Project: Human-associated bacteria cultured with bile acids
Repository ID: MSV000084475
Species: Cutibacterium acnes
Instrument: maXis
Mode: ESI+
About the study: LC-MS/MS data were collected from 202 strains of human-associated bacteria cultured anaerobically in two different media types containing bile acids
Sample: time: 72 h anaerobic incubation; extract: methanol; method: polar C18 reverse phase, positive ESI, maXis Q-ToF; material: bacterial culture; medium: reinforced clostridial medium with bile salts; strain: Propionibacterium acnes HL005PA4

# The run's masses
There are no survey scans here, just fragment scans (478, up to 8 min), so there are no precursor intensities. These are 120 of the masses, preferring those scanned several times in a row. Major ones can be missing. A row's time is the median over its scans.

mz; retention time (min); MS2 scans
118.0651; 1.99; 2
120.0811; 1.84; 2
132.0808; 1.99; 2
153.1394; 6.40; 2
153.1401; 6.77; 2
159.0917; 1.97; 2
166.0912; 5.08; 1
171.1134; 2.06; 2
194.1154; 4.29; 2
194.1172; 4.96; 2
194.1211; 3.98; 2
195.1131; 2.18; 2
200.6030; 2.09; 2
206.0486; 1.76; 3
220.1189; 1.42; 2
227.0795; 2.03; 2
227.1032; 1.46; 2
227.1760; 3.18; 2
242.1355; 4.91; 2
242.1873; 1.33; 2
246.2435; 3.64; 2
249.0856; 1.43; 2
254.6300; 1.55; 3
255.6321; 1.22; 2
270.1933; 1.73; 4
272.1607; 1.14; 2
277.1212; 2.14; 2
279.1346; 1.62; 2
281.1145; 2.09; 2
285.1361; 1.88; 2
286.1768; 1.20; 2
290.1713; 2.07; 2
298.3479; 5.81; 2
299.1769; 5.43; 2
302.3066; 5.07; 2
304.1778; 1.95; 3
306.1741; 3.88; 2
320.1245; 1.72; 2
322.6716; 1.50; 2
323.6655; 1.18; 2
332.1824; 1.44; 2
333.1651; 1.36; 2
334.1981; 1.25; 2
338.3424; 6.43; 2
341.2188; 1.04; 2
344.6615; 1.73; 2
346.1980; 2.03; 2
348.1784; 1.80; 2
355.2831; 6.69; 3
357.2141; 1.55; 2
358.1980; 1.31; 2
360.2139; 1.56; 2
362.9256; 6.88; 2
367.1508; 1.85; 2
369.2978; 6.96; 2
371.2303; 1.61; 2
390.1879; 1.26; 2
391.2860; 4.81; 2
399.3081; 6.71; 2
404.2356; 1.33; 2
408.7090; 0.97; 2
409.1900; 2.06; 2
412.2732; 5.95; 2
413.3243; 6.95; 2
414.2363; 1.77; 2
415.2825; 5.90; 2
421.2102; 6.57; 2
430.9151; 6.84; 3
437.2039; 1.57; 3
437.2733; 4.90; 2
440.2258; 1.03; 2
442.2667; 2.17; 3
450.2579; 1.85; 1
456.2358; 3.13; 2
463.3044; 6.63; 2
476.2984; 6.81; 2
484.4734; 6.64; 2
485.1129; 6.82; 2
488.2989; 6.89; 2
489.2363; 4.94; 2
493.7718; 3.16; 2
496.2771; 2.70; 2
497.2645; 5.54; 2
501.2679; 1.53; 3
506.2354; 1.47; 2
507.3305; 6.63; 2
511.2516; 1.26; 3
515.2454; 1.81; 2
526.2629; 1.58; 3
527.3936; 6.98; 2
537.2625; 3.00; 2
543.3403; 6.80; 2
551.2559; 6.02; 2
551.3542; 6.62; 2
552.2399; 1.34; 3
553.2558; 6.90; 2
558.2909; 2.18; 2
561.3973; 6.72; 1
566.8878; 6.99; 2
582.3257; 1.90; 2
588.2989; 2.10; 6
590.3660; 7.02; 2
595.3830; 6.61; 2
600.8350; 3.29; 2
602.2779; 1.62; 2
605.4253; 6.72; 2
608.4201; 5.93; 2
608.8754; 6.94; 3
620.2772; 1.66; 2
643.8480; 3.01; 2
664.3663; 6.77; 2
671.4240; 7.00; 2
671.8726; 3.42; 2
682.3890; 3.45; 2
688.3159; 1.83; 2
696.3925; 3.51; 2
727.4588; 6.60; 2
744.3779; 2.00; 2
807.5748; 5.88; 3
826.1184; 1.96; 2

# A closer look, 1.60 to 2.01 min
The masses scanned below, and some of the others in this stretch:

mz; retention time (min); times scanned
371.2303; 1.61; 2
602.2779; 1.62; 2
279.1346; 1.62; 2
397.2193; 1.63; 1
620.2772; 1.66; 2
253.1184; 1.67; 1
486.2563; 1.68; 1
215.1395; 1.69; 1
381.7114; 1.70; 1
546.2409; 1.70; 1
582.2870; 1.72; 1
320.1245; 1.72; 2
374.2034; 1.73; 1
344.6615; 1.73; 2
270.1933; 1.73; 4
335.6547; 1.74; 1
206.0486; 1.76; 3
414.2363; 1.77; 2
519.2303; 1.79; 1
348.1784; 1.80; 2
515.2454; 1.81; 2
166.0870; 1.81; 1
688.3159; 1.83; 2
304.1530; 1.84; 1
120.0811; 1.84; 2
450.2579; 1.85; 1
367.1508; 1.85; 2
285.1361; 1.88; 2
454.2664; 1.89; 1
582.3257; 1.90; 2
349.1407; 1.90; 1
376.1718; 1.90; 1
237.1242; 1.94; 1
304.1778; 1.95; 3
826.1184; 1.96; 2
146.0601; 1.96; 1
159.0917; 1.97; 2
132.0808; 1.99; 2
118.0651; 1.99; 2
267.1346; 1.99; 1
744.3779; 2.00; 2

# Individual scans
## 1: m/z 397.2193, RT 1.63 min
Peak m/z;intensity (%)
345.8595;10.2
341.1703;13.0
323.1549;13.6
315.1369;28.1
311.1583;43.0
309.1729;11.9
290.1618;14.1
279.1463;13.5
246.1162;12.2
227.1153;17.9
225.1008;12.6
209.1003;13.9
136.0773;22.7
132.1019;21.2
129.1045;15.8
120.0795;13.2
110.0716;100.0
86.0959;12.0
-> Ion formula probably C17H29N6O5+. A better scan would help confirm this.
Assigned peaks:
  86.0959 C5H12N+
  110.0716 C5H8N3+
  132.1019 C6H14NO2+
  225.1008 C14H13N2O+
  227.1153 C11H17NO4+•
  290.1618 C14H20N5O2+

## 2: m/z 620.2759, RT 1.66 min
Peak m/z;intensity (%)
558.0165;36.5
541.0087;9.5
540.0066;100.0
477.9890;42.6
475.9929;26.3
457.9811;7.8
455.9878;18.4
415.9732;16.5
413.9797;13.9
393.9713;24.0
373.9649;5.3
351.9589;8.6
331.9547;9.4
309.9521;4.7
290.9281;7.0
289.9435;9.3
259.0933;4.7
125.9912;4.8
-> Composition C25H42N5O13+; not identified further. A better scan would help confirm this. Much of the strong signal is not assigned to this ion.

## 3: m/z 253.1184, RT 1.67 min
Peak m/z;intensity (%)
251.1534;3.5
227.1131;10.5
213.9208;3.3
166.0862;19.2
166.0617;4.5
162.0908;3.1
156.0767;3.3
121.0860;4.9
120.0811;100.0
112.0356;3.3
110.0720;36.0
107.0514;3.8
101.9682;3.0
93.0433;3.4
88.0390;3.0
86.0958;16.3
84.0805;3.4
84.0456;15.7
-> [M+H]+ of C12H16N2O4; probably Ser-phe, NC(CO)C(=O)NC(Cc1ccccc1)C(=O)O or a near isomer. Likely class: Carboxylic acids and derivatives.
Possible structures for C12H16N2O4 [M+H]+ (probability):
  Ser-phe, NC(CO)C(=O)NC(Cc1ccccc1)C(=O)O (27%)
  H-Phe-Ser-OH, NC(Cc1ccccc1)C(=O)NC(CO)C(=O)O (5%)
  none of these (68%)
Assigned peaks:
  86.0958 C5H12N+
  120.0811 C8H10N+
  166.0862 C9H12NO2+ (C3H5NO2 lost)

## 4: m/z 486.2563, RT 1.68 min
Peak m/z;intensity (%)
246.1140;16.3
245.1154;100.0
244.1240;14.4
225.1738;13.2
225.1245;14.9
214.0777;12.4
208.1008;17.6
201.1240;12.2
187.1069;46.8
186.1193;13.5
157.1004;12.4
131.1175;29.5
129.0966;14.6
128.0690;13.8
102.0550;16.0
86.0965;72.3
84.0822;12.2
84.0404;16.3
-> Ion formula probably C21H36N5O8+. A better scan would help confirm this.
Assigned peaks:
  86.0965 C5H12N+
  102.0550 C4H8NO2+
  131.1175 C6H15N2O+
  157.1004 C12H13+
  187.1069 C8H15N2O3+
  201.1240 C9H17N2O3+
  225.1245 C11H17N2O3+
  244.1240 C5H18N5O6+
  245.1154 C13H15N3O2+•
  246.1140 C17H14N2+•

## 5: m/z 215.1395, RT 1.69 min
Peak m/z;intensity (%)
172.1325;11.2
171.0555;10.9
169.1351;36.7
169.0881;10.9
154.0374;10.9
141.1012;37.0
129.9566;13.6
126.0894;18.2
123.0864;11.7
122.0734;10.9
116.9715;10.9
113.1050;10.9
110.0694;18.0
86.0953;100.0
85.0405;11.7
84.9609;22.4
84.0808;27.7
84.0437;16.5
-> Ion formula probably C10H19N2O3+.

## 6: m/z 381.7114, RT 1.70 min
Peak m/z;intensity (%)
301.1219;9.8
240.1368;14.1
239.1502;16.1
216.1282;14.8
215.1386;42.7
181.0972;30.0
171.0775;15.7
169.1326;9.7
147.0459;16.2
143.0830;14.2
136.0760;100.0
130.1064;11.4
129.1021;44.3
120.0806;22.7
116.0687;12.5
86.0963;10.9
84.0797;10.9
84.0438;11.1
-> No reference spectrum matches. Formula: undetermined. Low-mass fragments fit 136.0760 C8H10NO+, 120.0806 C8H10N+, 86.0963 C5H12N+, 84.0438 C4H6NO+.

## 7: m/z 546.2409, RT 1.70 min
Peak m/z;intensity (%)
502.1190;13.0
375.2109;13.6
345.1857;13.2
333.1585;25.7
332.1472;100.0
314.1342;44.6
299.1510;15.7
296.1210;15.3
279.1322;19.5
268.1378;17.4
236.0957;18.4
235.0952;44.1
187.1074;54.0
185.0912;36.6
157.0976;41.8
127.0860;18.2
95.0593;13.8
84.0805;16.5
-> Ion formula probably C22H36N5O11+.
Assigned peaks:
  84.0805 C5H10N+
  127.0860 C6H11N2O+
  157.0976 C7H13N2O2+
  185.0912 C8H13N2O3+
  187.1074 C8H15N2O3+
  296.1210 C8H18N5O7+
  299.1510 C16H19N4O2+
  314.1342 C13H20N3O6+
  345.1857 C12H29N2O9+

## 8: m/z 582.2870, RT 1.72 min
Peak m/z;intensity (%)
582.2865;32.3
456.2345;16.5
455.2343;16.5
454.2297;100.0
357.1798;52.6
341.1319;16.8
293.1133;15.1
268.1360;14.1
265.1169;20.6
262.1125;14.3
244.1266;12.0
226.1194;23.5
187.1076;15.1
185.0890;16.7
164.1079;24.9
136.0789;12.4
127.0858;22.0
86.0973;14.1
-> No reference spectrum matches. Formula: undetermined. Low-mass fragments fit 164.1079 C10H14NO+, 86.0973 C5H12N+.

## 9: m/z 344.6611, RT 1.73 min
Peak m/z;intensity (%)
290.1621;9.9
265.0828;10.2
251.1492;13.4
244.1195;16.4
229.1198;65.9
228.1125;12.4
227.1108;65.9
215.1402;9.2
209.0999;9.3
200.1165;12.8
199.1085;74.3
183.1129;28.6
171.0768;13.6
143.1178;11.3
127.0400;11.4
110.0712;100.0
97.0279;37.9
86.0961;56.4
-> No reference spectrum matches. Formula: undetermined. Low-mass fragments fit 86.0961 C5H12N+.

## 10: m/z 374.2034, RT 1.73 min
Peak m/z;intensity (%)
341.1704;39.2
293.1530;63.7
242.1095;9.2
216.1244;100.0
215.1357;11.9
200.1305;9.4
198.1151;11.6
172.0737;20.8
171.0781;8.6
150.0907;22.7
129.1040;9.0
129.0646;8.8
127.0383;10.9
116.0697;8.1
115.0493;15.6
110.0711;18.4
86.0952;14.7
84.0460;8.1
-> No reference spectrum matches. Formula: undetermined. Low-mass fragments fit 116.0697 C5H10NO2+, 115.0493 C4H7N2O2+, 110.0711 C5H8N3+.

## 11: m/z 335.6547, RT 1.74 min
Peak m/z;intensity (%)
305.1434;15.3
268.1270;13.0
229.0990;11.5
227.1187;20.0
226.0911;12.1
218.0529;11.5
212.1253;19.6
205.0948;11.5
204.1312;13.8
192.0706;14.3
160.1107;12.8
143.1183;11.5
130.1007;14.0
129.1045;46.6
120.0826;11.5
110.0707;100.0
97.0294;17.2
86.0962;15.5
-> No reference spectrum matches. Formula: undetermined. Low-mass fragments fit 110.0707 C5H8N3+, 86.0962 C5H12N+.

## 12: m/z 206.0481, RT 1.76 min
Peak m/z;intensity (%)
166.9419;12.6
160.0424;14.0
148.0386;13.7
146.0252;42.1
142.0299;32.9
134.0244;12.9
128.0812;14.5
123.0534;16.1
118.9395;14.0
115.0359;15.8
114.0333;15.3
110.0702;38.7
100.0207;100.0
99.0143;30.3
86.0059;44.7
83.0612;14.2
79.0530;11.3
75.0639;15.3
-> Ion C7H12NO4S+, likely [M+H]+ of C7H11NO4S; structure open.

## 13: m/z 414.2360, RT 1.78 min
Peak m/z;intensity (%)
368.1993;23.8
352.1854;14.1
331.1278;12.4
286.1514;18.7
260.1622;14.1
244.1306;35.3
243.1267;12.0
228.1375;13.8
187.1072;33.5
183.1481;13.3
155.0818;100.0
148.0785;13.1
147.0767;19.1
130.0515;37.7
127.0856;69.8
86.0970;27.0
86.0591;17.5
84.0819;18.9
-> Ion formula probably C18H32N5O6+. A better scan would help confirm this.
Possible structures for C18H31N5O6 [M+H]+ (probability):
  CC(C)CC(NC(=O)CNC(=O)C1CCCN1)C(=O)NC(CCC(N)=O)C(=O)O (14%)
  none of these (86%)
Assigned peaks:
  86.0591 C4H8NO+
  86.0970 C5H12N+
  147.0767 C5H11N2O3+
  155.0818 C7H11N2O2+
  187.1072 C8H15N2O3+
  228.1375 C15H18NO+
  243.1267 C15H17NO2+•
  286.1514 C11H20N5O4+
  352.1854 C17H26N3O5+ (CH6N2O lost)

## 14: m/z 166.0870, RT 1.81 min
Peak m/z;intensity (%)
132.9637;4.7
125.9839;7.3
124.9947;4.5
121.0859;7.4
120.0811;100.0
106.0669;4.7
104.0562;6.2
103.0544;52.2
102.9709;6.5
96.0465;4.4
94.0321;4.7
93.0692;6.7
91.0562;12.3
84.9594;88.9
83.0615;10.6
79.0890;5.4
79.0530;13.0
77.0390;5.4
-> Likely Phenylalanine, NC(Cc1ccccc1)C(=O)O (C9H11NO2, [M+H]+). A better scan would help confirm this.
Possible structures for C9H11NO2 [M+H]+ (probability):
  Phenylalanine, NC(Cc1ccccc1)C(=O)O (78%)
  none of these (22%)
Assigned peaks:
  77.0390 C6H5+ phenyl
  93.0692 C7H9+ (piece *Cc1ccccc1)
  103.0544 C8H7+ (CH5NO2 lost)
  120.0811 C8H10N+ phenylalanine immonium

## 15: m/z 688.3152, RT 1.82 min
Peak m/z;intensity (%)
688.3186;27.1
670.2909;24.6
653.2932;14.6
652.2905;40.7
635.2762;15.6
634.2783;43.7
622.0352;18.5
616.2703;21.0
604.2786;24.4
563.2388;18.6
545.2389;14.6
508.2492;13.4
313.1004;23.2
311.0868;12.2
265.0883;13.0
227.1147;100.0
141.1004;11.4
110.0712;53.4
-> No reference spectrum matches. Formula: undetermined. Mass differences fit C6H12O6 to 508.2492.

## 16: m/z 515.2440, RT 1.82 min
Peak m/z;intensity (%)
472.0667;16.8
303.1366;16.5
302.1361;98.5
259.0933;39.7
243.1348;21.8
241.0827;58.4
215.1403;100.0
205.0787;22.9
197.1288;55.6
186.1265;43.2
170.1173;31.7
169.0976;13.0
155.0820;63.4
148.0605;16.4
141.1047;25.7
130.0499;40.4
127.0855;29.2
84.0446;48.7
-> Ion formula probably C21H35N6O9+.
Assigned peaks:
  84.0446 C4H6NO+
  130.0499 C5H8NO3+
  148.0605 C5H10NO4+
  155.0820 C7H11N2O2+
  169.0976 C8H13N2O2+
  170.1173 C9H16NO2+
  197.1288 C10H17N2O2+
  215.1403 C10H19N2O3+

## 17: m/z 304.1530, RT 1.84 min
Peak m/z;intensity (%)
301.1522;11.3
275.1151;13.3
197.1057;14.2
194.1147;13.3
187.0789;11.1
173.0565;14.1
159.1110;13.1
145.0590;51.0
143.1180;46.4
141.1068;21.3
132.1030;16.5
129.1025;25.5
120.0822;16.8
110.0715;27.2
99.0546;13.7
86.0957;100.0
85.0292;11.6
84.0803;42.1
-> Ion formula probably C17H22NO4+. A better scan would help confirm this.

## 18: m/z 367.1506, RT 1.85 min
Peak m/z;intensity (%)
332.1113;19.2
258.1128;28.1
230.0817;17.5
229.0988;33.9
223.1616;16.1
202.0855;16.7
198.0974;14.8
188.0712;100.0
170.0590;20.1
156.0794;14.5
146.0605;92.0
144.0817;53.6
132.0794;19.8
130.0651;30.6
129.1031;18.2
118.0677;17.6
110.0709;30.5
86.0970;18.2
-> [M+H]+ of C17H22N2O7; best candidate, uncertain: 1-beta-D-Glucopyranosyl-L-tryptophan, NC(Cc1cn(C2OC(CO)C(O)C(O)C2O)c2ccccc12)C(=O)O. Likely class: Nucleoside and nucleotide analogues.
Possible structures for C17H22N2O7 [M+H]+ (probability):
  1-beta-D-Glucopyranosyl-L-tryptophan, NC(Cc1cn(C2OC(CO)C(O)C(O)C2O)c2ccccc12)C(=O)O (66%)
  Tryptophan 2-C-mannoside, NC(Cc1c(C2OC(CO)C(O)C(O)C2O)[nH]c2ccccc12)C(=O)O (9%)
  none of these (25%)
Assigned peaks:
  86.0970 C5H12N+
  129.1031 C6H13N2O+
  130.0651 C9H8N+
  144.0817 C10H10N+
  146.0605 C9H8NO+
  170.0590 C11H8NO+
  188.0712 C11H10NO2+
  198.0974 C6H16NO6+
  202.0855 C12H12NO2+
  230.0817 C13H12NO3+
  258.1128 C15H16NO3+
  332.1113 C17H18NO6+ (H2O + NH3 lost)

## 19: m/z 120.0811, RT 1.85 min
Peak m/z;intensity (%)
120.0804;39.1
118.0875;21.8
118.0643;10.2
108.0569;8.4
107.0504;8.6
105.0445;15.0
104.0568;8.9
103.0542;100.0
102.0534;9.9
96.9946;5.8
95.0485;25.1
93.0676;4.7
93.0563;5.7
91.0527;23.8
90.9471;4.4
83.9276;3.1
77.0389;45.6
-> Composition C8H10N+; not identified further. A better scan would help confirm this.
Assigned peaks:
  77.0389 C6H5+ (C2H5N lost)
  103.0542 C8H7+ (NH3 lost)
  120.0804 C8H10N+ (precursor)

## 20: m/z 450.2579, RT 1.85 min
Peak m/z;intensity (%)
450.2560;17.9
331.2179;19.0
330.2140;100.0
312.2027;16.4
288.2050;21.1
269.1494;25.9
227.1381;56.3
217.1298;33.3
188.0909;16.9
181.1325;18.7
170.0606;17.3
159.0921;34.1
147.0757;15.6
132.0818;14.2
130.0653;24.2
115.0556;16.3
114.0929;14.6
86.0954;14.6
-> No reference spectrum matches. Formula: undetermined. Mass differences fit C6H10O5 to 288.2050. Low-mass fragments fit 147.0757 C5H11N2O3+, 130.0653 C9H8N+.

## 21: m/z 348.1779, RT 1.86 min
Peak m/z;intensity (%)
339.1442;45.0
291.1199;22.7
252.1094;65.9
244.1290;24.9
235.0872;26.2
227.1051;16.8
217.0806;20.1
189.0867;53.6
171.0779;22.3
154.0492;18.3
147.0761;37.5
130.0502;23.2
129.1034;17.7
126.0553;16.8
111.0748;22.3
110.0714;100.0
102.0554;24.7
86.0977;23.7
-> Ion formula probably C14H26N3O7+. A better scan would help confirm this.
Assigned peaks:
  102.0554 C4H8NO2+
  110.0714 C5H8N3+
  126.0553 C6H8NO2+
  130.0502 C5H8NO3+
  147.0761 C5H11N2O3+
  154.0492 C7H8NO3+
  189.0867 C7H13N2O4+
  217.0806 C8H13N2O5+
  227.1051 C13H13N3O+•
  244.1290 C10H18N3O4+
  252.1094 C12H16N2O4+•
  291.1199 C11H19N2O7+ (C3H7N lost)

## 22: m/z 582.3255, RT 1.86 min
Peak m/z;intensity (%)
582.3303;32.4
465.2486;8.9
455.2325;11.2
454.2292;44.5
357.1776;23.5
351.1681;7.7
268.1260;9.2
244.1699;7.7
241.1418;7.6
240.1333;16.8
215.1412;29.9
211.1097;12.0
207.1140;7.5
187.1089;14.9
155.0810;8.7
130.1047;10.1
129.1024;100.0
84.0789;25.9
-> Ion C26H44N7O8+, likely [M+H]+ of C26H43N7O8; structure open.
Possible structures for C26H43N7O8 [M+H]+ (probability):
  CC(C)C(NC(=O)C1CCCN1C(=O)C(CCCCN)NC(=O)C(CCC(N)=O)NC(=O)C1CCC(=O)N1)C(=O)O (in silico) (14%)
  none of these (86%)
Assigned peaks:
  129.1024 C6H13N2O+
  155.0810 C7H11N2O2+
  207.1140 C11H15N2O2+
  211.1097 C13H13N3+•
  215.1412 C13H17N3+•
  240.1333 C11H18N3O3+
  244.1699 C16H22NO+
  268.1260 C7H18N5O6+
  357.1776 C15H25N4O6+
  454.2292 C20H32N5O7+
  582.3303 C26H44N7O8+ (precursor)

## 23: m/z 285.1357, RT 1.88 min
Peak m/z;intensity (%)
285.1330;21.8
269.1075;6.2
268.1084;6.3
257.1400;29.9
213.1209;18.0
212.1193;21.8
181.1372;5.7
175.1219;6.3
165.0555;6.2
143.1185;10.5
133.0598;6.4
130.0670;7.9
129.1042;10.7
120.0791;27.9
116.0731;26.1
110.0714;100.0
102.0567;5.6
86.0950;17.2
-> Ion formula probably C15H17N4O2+. A better scan would help confirm this.

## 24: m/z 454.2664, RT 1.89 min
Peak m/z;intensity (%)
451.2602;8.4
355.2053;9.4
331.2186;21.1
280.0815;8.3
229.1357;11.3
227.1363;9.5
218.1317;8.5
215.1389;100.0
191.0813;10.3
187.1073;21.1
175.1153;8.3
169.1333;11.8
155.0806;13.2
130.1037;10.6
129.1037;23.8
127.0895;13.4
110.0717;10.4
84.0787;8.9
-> Ion C21H36N5O6+, likely [M+H]+ of C21H35N5O6; structure open. Likely class: Polypeptides. A better scan would help confirm this.
Possible structures for C21H35N5O6 [M+H]+ (probability):
  CC(C)C(NC(=O)C1CCCN1C(=O)C(CCCCN)NC(=O)C1CCC(=O)N1)C(=O)O (in silico) (20%)
  none of these (80%)
Assigned peaks:
  110.0717 C5H8N3+
  155.0806 C7H11N2O2+
  169.1333 C9H17N2O+
  187.1073 C8H15N2O3+
  191.0813 C10H11N2O2+
  215.1389 C10H19N2O3+
  227.1363 C6H19N4O5+
  280.0815 C13H14NO6+

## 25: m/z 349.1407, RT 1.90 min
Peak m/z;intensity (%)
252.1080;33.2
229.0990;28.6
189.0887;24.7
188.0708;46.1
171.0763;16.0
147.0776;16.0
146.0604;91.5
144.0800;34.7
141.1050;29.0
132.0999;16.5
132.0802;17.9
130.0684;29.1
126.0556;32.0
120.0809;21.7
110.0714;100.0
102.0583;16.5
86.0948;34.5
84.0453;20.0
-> Elutes with scan 18, and the two masses fit one molecule, C17H22N2O7, as [M+H]+ there and [M+H-H2O]+ here. The ion is then C17H21N2O6+.
Assigned peaks:
  84.0453 C4H6NO+
  120.0809 C8H10N+
  126.0556 C6H8NO2+
  132.0802 C9H10N+
  144.0800 C10H10N+
  146.0604 C9H8NO+
  171.0763 C7H11N2O3+
  188.0708 C11H10NO2+

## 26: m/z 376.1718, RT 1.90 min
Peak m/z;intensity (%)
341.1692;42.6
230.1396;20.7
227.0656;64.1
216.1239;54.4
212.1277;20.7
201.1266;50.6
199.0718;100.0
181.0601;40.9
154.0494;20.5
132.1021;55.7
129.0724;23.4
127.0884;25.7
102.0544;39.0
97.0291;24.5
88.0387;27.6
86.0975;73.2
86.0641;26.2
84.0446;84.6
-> Ion formula probably C15H26N3O8+.
Possible structures for C15H25N3O8 [M+H]+ (probability):
  Glu-Asp-Leu, CC(C)CC(NC(=O)C(CC(=O)O)NC(=O)C(N)CCC(=O)O)C(=O)O (19%)
  Asp-Glu-Leu, CC(C)CC(NC(=O)C(CCC(=O)O)NC(=O)C(N)CC(=O)O)C(=O)O (8%)
  Glu-Asp-Ile, CCC(C)C(NC(=O)C(CC(=O)O)NC(=O)C(N)CCC(=O)O)C(=O)O (6%)
  Asp-Glu-Ile, CCC(C)C(NC(=O)C(CCC(=O)O)NC(=O)C(N)CC(=O)O)C(=O)O (5%)
  none of these (62%)
Assigned peaks:
  84.0446 C4H6NO+
  88.0387 C3H6NO2+
  97.0291 C5H5O2+
  102.0544 C4H8NO2+
  132.1021 C6H14NO2+
  154.0494 C7H8NO3+
  181.0601 C8H9N2O3+
  199.0718 C8H11N2O4+
  201.1266 C14H17O+
  212.1277 C11H18NO3+
  216.1239 C10H18NO4+
  227.0656 C9H11N2O5+
  230.1396 C11H20NO4+

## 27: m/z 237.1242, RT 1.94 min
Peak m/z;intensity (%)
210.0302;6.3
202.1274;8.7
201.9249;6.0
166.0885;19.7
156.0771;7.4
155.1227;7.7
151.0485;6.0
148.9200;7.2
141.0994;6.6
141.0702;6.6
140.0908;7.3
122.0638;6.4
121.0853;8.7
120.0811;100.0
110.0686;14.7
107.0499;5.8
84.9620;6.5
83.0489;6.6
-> Ion C12H17N2O3+, likely [M+H]+ of C12H16N2O3; structure open. Likely class: Carboxylic acids and derivatives.
Possible structures for C12H16N2O3 [M+H]+ (probability):
  Ala-phe, CC(N)C(=O)NC(Cc1ccccc1)C(=O)O (19%)
  beta-Ala-Phe, NCCC(=O)NC(Cc1ccccc1)C(=O)O (15%)
  none of these (66%)
Assigned peaks:
  83.0489 C5H7O+
  107.0499 C7H7O+
  120.0811 C8H10N+
  141.0702 C11H9+

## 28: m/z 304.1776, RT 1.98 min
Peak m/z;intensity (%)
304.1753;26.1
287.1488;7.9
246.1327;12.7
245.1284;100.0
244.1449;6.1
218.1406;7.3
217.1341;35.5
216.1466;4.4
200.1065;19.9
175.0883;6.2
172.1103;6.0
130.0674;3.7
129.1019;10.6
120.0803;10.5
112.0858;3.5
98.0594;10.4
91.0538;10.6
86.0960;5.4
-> [M+H]+ of C15H21N5O2; probably N=C(N)NCCCC1NC(=O)C(Cc2ccccc2)NC1=O or a near isomer. Likely class: Carboxylic acids and derivatives.
Assigned peaks:
  86.0960 C5H12N+
  91.0538 C7H7+
  98.0594 C5H8NO+
  120.0803 C8H10N+
  129.1019 C6H13N2O+
  200.1065 C13H14NO+
  216.1466 C8H18N5O2+ (C7H4 lost)
  217.1341 C13H17N2O+ (C2H5N3O lost)
  218.1406 C11H16N5+ (C4H6O2 lost)
  244.1449 C14H18N3O+ (CH4N2O lost)
  245.1284 C14H17N2O2+ (CH5N3 lost)
  287.1488 C15H19N4O2+ (NH3 lost)
  304.1753 C15H22N5O2+ (precursor)

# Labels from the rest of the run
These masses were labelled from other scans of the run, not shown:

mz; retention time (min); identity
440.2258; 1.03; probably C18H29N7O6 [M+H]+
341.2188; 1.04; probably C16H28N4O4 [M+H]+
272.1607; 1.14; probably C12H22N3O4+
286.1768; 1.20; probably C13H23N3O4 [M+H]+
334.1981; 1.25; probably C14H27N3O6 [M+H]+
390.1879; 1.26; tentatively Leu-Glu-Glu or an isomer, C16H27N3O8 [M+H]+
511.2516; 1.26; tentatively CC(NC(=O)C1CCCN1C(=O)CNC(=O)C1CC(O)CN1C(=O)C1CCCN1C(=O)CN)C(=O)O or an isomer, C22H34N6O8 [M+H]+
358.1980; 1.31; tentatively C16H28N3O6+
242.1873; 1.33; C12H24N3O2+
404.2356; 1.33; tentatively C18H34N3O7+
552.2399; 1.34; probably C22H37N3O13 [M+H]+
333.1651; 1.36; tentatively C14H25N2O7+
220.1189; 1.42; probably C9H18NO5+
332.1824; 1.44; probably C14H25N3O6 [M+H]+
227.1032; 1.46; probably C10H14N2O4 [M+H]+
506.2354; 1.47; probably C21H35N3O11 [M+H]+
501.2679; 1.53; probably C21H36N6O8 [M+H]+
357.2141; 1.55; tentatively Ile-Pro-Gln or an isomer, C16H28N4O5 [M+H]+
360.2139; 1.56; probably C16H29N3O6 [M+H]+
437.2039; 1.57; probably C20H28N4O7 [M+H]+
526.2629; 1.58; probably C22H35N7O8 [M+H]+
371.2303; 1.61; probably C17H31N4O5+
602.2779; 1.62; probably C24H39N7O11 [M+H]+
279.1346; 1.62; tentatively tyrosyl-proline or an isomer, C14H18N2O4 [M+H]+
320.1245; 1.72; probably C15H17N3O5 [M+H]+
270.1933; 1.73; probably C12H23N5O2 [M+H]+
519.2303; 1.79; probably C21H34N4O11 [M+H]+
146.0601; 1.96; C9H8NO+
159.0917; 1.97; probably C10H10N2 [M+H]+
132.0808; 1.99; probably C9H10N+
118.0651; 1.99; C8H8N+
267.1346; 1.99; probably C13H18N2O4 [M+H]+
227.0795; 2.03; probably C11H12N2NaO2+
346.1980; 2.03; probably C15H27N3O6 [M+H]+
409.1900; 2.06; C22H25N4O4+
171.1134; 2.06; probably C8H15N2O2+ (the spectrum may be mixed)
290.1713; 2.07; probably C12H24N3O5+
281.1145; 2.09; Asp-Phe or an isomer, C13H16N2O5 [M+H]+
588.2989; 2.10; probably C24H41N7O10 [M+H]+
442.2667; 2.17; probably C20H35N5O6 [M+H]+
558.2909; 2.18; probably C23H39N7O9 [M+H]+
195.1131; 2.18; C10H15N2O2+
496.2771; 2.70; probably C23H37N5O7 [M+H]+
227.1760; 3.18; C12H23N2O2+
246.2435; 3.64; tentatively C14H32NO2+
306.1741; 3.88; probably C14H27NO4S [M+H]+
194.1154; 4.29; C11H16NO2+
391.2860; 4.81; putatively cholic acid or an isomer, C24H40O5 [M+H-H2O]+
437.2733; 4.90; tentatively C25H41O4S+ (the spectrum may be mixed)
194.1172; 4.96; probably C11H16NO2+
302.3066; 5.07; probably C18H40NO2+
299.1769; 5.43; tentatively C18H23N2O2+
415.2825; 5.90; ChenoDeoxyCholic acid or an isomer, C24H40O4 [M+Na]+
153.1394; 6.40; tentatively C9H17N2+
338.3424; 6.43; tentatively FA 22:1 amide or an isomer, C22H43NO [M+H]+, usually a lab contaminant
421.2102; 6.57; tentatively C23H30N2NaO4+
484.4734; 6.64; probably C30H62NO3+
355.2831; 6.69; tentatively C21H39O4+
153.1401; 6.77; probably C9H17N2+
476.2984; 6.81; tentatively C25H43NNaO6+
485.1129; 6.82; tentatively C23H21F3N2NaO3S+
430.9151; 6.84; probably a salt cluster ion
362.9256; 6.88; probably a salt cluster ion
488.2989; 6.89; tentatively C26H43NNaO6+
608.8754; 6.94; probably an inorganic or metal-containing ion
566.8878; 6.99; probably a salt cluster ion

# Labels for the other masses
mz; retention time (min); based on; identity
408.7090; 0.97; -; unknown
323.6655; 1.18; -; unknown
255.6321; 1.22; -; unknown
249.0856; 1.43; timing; probably [M+Na]+ of the molecule that gives 227.1032 (C10H14N2O4)
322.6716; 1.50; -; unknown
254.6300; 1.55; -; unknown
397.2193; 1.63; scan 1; tentatively C17H29N6O5+
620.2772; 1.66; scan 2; probably C25H42N5O13+ (the spectrum may be mixed)
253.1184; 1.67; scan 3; likely Ser-phe or an isomer, C12H16N2O4 [M+H]+
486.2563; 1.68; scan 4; tentatively C21H36N5O8+
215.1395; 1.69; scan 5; tentatively C10H19N2O3+
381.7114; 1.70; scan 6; unknown
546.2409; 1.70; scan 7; tentatively C22H36N5O11+
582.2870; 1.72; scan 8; unknown
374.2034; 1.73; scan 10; unknown
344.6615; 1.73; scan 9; unknown
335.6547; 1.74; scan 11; unknown
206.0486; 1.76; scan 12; probably C7H11NO4S [M+H]+
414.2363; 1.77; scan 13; tentatively C18H32N5O6+
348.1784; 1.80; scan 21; tentatively C14H26N3O7+
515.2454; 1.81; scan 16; tentatively C21H35N6O9+
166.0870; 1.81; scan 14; likely Phenylalanine, C9H11NO2 [M+H]+
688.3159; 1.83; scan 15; unknown
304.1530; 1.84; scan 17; tentatively C17H22NO4+
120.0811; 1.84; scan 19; probably C8H10N+
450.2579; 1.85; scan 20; unknown
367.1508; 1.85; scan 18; tentatively 1-beta-D-Glucopyranosyl-L-tryptophan, C17H22N2O7 [M+H]+
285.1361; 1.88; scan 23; tentatively C15H17N4O2+
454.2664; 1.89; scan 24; probably C21H35N5O6 [M+H]+
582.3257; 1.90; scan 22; probably C26H43N7O8 [M+H]+
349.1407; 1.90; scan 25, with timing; probably [M+H-H2O]+ of the molecule that gives 367.1508 (tentatively 1-beta-D-Glucopyranosyl-L-tryptophan)
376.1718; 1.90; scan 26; tentatively C15H26N3O8+
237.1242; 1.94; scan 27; probably C12H16N2O3 [M+H]+
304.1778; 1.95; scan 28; likely N=C(N)NCCCC1NC(=O)C(Cc2ccccc2)NC1=O or an isomer, C15H21N5O2 [M+H]+
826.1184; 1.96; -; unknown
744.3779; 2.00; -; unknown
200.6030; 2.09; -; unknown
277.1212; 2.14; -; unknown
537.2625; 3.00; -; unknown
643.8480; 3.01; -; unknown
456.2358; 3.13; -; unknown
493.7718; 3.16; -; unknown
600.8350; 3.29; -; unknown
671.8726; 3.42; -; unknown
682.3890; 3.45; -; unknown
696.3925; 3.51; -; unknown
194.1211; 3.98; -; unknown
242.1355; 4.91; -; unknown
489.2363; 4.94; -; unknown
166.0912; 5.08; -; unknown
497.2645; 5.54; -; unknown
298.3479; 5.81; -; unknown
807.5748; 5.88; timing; probably [2M+Na]+ of the molecule that gives 415.2825 (ChenoDeoxyCholic acid or an isomer)
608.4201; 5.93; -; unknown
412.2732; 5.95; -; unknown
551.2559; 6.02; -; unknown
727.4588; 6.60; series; likely a PEG-type polymer or detergent, in a series with steps of C2H4O
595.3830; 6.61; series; likely a PEG-type polymer or detergent, in a series with steps of C2H4O
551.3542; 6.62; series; likely a PEG-type polymer or detergent, in a series with steps of C2H4O
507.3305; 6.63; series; likely a PEG-type polymer or detergent, in a series with steps of C2H4O
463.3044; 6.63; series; likely a PEG-type polymer or detergent, in a series with steps of C2H4O
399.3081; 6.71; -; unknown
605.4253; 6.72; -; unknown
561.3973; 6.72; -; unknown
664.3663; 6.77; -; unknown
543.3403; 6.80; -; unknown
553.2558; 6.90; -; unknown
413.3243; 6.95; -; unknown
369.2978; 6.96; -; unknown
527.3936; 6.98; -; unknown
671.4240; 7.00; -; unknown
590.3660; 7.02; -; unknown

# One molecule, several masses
- At 1.46 min, 2 masses probably come from one molecule, C10H14N2O4: 227.1032 [M+H]+ and 249.0856 [M+Na]+.
- At 1.85 min, 2 masses probably come from one molecule, tentatively 1-beta-D-Glucopyranosyl-L-tryptophan (C17H22N2O7): 367.1508 [M+H]+ and 349.1407 [M+H-H2O]+.
- At 5.90 min, 2 masses probably come from one molecule, ChenoDeoxyCholic acid or an isomer (C24H40O4): 415.2825 [M+Na]+ and 807.5748 [2M+Na]+.